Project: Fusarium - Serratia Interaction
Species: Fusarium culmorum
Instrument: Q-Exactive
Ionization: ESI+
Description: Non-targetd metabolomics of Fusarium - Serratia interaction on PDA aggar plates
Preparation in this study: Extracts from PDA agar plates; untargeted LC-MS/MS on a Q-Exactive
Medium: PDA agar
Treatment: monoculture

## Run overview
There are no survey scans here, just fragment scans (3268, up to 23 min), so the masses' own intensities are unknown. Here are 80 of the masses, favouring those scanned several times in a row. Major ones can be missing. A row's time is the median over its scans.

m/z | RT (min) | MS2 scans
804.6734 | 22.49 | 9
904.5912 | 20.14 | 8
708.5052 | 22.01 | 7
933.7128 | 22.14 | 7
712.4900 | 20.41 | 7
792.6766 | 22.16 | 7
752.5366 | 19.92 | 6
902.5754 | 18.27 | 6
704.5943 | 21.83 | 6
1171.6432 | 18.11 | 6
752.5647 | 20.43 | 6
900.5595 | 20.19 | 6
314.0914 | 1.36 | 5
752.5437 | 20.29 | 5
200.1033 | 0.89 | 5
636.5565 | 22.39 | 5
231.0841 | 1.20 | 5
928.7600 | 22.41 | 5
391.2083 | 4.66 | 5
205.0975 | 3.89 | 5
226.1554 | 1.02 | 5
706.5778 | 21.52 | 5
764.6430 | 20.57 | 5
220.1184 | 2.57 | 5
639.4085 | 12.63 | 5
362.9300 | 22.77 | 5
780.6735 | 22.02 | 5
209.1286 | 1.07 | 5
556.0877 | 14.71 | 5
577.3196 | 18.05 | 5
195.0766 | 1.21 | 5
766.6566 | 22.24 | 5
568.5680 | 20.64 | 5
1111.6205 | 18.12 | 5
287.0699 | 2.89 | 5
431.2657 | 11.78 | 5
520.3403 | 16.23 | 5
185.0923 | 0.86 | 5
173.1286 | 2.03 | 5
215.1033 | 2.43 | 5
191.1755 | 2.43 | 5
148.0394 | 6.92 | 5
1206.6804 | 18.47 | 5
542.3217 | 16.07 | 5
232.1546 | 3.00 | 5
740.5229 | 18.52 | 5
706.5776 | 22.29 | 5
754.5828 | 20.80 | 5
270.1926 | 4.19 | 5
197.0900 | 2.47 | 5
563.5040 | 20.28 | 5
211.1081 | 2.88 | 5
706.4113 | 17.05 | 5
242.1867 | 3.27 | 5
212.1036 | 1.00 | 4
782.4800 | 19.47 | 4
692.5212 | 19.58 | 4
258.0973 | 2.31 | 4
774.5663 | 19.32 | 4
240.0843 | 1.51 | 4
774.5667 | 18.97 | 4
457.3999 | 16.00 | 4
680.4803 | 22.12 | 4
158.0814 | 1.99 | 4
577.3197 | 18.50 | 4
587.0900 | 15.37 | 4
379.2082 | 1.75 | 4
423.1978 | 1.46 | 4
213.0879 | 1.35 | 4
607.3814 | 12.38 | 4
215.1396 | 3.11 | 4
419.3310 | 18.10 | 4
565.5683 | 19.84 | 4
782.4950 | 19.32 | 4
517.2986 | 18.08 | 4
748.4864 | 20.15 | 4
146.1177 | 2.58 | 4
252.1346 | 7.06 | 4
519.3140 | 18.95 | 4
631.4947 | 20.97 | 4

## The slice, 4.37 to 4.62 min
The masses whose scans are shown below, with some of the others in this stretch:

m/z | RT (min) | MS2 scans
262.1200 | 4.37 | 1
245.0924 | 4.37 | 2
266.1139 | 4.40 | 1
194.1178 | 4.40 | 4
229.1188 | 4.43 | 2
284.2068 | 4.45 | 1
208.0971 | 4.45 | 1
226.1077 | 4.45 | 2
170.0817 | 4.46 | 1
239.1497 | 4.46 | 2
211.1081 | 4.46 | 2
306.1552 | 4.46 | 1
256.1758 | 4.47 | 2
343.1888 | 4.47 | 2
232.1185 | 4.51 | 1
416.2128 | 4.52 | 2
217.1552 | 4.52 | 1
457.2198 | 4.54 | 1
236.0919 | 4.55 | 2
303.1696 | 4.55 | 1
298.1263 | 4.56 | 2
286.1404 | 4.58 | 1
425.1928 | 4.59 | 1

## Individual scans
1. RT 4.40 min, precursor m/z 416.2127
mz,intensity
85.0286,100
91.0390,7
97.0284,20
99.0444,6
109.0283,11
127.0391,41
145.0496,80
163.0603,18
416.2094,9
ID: Tentatively CCCCOC1OC(CO)C(OC2OC(CO)C(O)C(O)C2O)C(O)C1O or a related isomer (C16H30O11, [M+NH4]+). Confidence 0.52.
Ranked candidates for C16H30O11 [M+NH4]+: 0.34 CCCCOC1OC(CO)C(OC2OC(CO)C(O)C(O)C2O)C(O)C1O; 0.66 not listed

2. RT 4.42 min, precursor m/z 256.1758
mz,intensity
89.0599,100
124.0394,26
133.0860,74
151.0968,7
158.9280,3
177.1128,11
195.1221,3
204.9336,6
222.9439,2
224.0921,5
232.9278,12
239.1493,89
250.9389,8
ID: Likely pentaethylene glycol, OCCOCCOCCOCCOCCO (C10H22O6, [M+NH4]+). Confidence 0.89.
Ranked candidates for C10H22O6 [M+NH4]+: 0.89 pentaethylene glycol, OCCOCCOCCOCCOCCO; 0.11 not listed

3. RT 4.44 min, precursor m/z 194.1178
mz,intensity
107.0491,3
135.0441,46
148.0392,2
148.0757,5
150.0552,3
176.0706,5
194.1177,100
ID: Tentatively (4-carboxyphenyl)methyl-trimethylazanium, C[N+](C)(C)Cc1ccc(C(=O)O)cc1 or a related isomer (C11H16NO2, [M]+). Confidence 0.51.
Ranked candidates for C11H16NO2 [M]+: 0.33 (4-carboxyphenyl)methyl-trimethylazanium, C[N+](C)(C)Cc1ccc(C(=O)O)cc1; 0.06 (3-carboxyphenyl)methyl-trimethylazanium, C[N+](C)(C)Cc1cccc(C(=O)O)c1; 0.61 not listed

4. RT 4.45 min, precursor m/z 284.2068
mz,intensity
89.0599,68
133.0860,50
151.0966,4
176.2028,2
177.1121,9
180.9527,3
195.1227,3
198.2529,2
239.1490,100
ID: Tentatively 3,6,9,12,15-Pentaoxaheptadecan-1-ol, CCOCCOCCOCCOCCOCCO (C12H26O6, [M+NH4]+). Confidence 0.55.
Ranked candidates for C12H26O6 [M+NH4]+: 0.55 3,6,9,12,15-Pentaoxaheptadecan-1-ol, CCOCCOCCOCCOCCOCCO; 0.45 not listed

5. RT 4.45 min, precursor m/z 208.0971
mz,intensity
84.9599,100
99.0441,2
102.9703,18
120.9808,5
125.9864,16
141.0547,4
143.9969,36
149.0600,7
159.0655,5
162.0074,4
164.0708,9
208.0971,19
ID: Ion formula C11H14NO3+; adduct and structure open. Another ion of the same compound would help confirm this. Much of the strong signal is not assigned to this ion.

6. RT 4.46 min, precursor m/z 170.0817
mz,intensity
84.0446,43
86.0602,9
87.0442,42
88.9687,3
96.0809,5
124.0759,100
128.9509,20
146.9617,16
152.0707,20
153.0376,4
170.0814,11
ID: Ion formula C8H12NO3+; adduct and structure open. Confidence 0.98.
Ranked candidates: 0.08 4-(but-2-ynoylamino)butanoic acid, CC#CC(=O)NCCCC(=O)O as [M+H]+; 0.03 O=CCCC(=O)NCCCC(=O)O as [M+H-H2O]+ (in silico); 0.89 not listed

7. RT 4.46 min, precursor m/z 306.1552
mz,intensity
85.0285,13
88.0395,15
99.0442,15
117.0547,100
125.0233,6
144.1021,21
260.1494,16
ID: Ion formula C13H24NO7+; adduct and structure open. A better scan would help confirm this. Confidence 0.92.

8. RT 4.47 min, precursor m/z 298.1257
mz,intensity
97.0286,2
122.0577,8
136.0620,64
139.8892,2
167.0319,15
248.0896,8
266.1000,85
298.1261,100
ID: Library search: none. Formula: undetermined. Neutral losses: CH4O to 266.1000. Small ions: 136.0620 C5H6N5+. Possible markers: 136.0620 (protonated adenine).

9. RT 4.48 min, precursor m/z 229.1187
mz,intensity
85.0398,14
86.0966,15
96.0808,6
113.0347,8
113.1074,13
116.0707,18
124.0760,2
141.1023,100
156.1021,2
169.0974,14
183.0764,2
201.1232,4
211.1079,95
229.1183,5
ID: C10H17N2O4+; most likely C10H16N2O4 as [M+H]+. No structure assigned. Confidence 0.99. Likely class: Carboxylic acids and derivatives.
Ranked candidates for C10H16N2O4 [M+H]+: 0.23 CC(C)CC1NC(=O)C(CC(=O)O)NC1=O; 0.77 not listed

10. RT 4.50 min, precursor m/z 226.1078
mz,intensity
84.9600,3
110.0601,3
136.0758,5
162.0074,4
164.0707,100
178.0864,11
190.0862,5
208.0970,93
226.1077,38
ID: Ion formula C11H16NO4+; adduct and structure open. Confidence 1.00.

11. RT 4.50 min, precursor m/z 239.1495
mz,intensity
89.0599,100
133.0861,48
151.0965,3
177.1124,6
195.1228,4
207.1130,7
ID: Elutes with scan 2, and the two masses fit one molecule, C10H22O6, as [M+NH4]+ there and [M+H]+ here. That would make the ion C10H23O6+.

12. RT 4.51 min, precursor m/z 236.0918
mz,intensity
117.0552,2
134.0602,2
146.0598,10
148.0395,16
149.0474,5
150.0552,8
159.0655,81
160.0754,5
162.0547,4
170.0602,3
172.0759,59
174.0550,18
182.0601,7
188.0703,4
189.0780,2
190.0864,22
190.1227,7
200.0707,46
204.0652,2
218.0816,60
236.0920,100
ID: C12H14NO4+; most likely C12H13NO4 as [M+H]+. No structure assigned. Confidence 0.75.

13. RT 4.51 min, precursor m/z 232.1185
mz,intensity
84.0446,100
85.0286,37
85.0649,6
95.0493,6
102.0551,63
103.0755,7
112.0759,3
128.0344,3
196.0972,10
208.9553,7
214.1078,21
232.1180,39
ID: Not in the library, but it fragments like Hopantenic acid (CC(C)(CO)C(O)C(=O)NCCCC(=O)O) offset by -2.0157 = -H2. (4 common, 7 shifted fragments) So [M+H]+ of C10H17NO5. Probably two fewer hydrogens (one more ring or double bond); the site is not known.

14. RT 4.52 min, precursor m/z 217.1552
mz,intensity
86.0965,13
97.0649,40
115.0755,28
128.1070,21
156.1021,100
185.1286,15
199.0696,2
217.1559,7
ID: Ion formula probably C10H21N2O3+. Confidence 0.85.

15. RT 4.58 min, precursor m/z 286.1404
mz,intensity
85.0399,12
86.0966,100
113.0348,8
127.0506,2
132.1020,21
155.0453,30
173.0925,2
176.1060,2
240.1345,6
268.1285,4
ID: C12H20N3O5+; most likely C12H19N3O5 as [M+H]+. No structure assigned. Confidence 0.92. Likely class: Carboxylic acids and derivatives.
Ranked candidates for C12H19N3O5 [M+H]+: 0.26 CC(C)CC(NC(=O)CCC1NC(=O)NC1=O)C(=O)O; 0.74 not listed

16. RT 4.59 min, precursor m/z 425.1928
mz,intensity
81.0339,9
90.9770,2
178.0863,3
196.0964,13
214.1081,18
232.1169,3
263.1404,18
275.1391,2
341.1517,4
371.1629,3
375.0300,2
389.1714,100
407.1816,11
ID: C20H29N2O8+; most likely C20H28N2O8 as [M+H]+. No structure assigned. Confidence 0.97.
Ranked candidates for C20H28N2O8 [M+H]+: 0.10 O=C(O)C(Cc1ccccc1)NC(=O)C1CCCN1CC(=O)C(O)C(O)C(O)CO (in silico); 0.09 O=C(O)C(Cc1ccccc1)NC(=O)C1CCCN1CC1(O)OC(CO)C(O)C1O (in silico); 0.81 not listed

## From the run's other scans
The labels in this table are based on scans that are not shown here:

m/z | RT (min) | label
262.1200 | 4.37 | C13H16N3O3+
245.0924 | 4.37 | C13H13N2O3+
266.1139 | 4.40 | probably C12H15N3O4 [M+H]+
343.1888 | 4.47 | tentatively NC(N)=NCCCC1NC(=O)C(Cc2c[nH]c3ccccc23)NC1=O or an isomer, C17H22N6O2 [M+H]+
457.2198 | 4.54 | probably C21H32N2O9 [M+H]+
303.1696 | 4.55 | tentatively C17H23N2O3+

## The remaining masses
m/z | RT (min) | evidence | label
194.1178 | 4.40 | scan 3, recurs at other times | tentatively (4-carboxyphenyl)methyl-trimethylazanium or an isomer, C11H16NO2 [M]+, usually a lab contaminant (perhaps background, or a peak's tail)
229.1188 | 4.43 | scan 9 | probably C10H16N2O4 [M+H]+
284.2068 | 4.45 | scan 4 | tentatively 3,6,9,12,15-Pentaoxaheptadecan-1-ol, C12H26O6 [M+NH4]+, usually a lab contaminant
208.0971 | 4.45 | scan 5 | probably C11H14NO3+ (the spectrum may be mixed)
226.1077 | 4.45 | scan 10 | C11H16NO4+
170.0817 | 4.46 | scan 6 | C8H12NO3+
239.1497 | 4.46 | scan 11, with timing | probably [M+H]+ of the molecule that gives 256.1758 (likely pentaethylene glycol), usually a lab contaminant
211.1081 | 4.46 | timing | probably [M+H-H2O]+ of the molecule that gives 229.1188 (C10H16N2O4)
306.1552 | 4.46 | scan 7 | probably C13H24NO7+
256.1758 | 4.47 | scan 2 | likely pentaethylene glycol, C10H22O6 [M+NH4]+, usually a lab contaminant
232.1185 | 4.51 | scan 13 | probably C10H17NO5 [M+H]+
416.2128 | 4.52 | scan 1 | tentatively CCCCOC1OC(CO)C(OC2OC(CO)C(O)C(O)C2O)C(O)C1O or an isomer, C16H30O11 [M+NH4]+
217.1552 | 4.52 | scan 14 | tentatively C10H21N2O3+
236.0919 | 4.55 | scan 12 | probably C12H13NO4 [M+H]+
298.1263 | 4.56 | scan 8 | unknown
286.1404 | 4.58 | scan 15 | probably C12H19N3O5 [M+H]+
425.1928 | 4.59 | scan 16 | probably C20H28N2O8 [M+H]+

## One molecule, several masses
- At 4.43 min, 2 masses probably come from one molecule, C10H16N2O4: 229.1188 [M+H]+ and 211.1081 [M+H-H2O]+.
- At 4.47 min, 2 masses probably come from one molecule, likely pentaethylene glycol (C10H22O6), usually a lab contaminant: 256.1758 [M+NH4]+ and 239.1497 [M+H]+.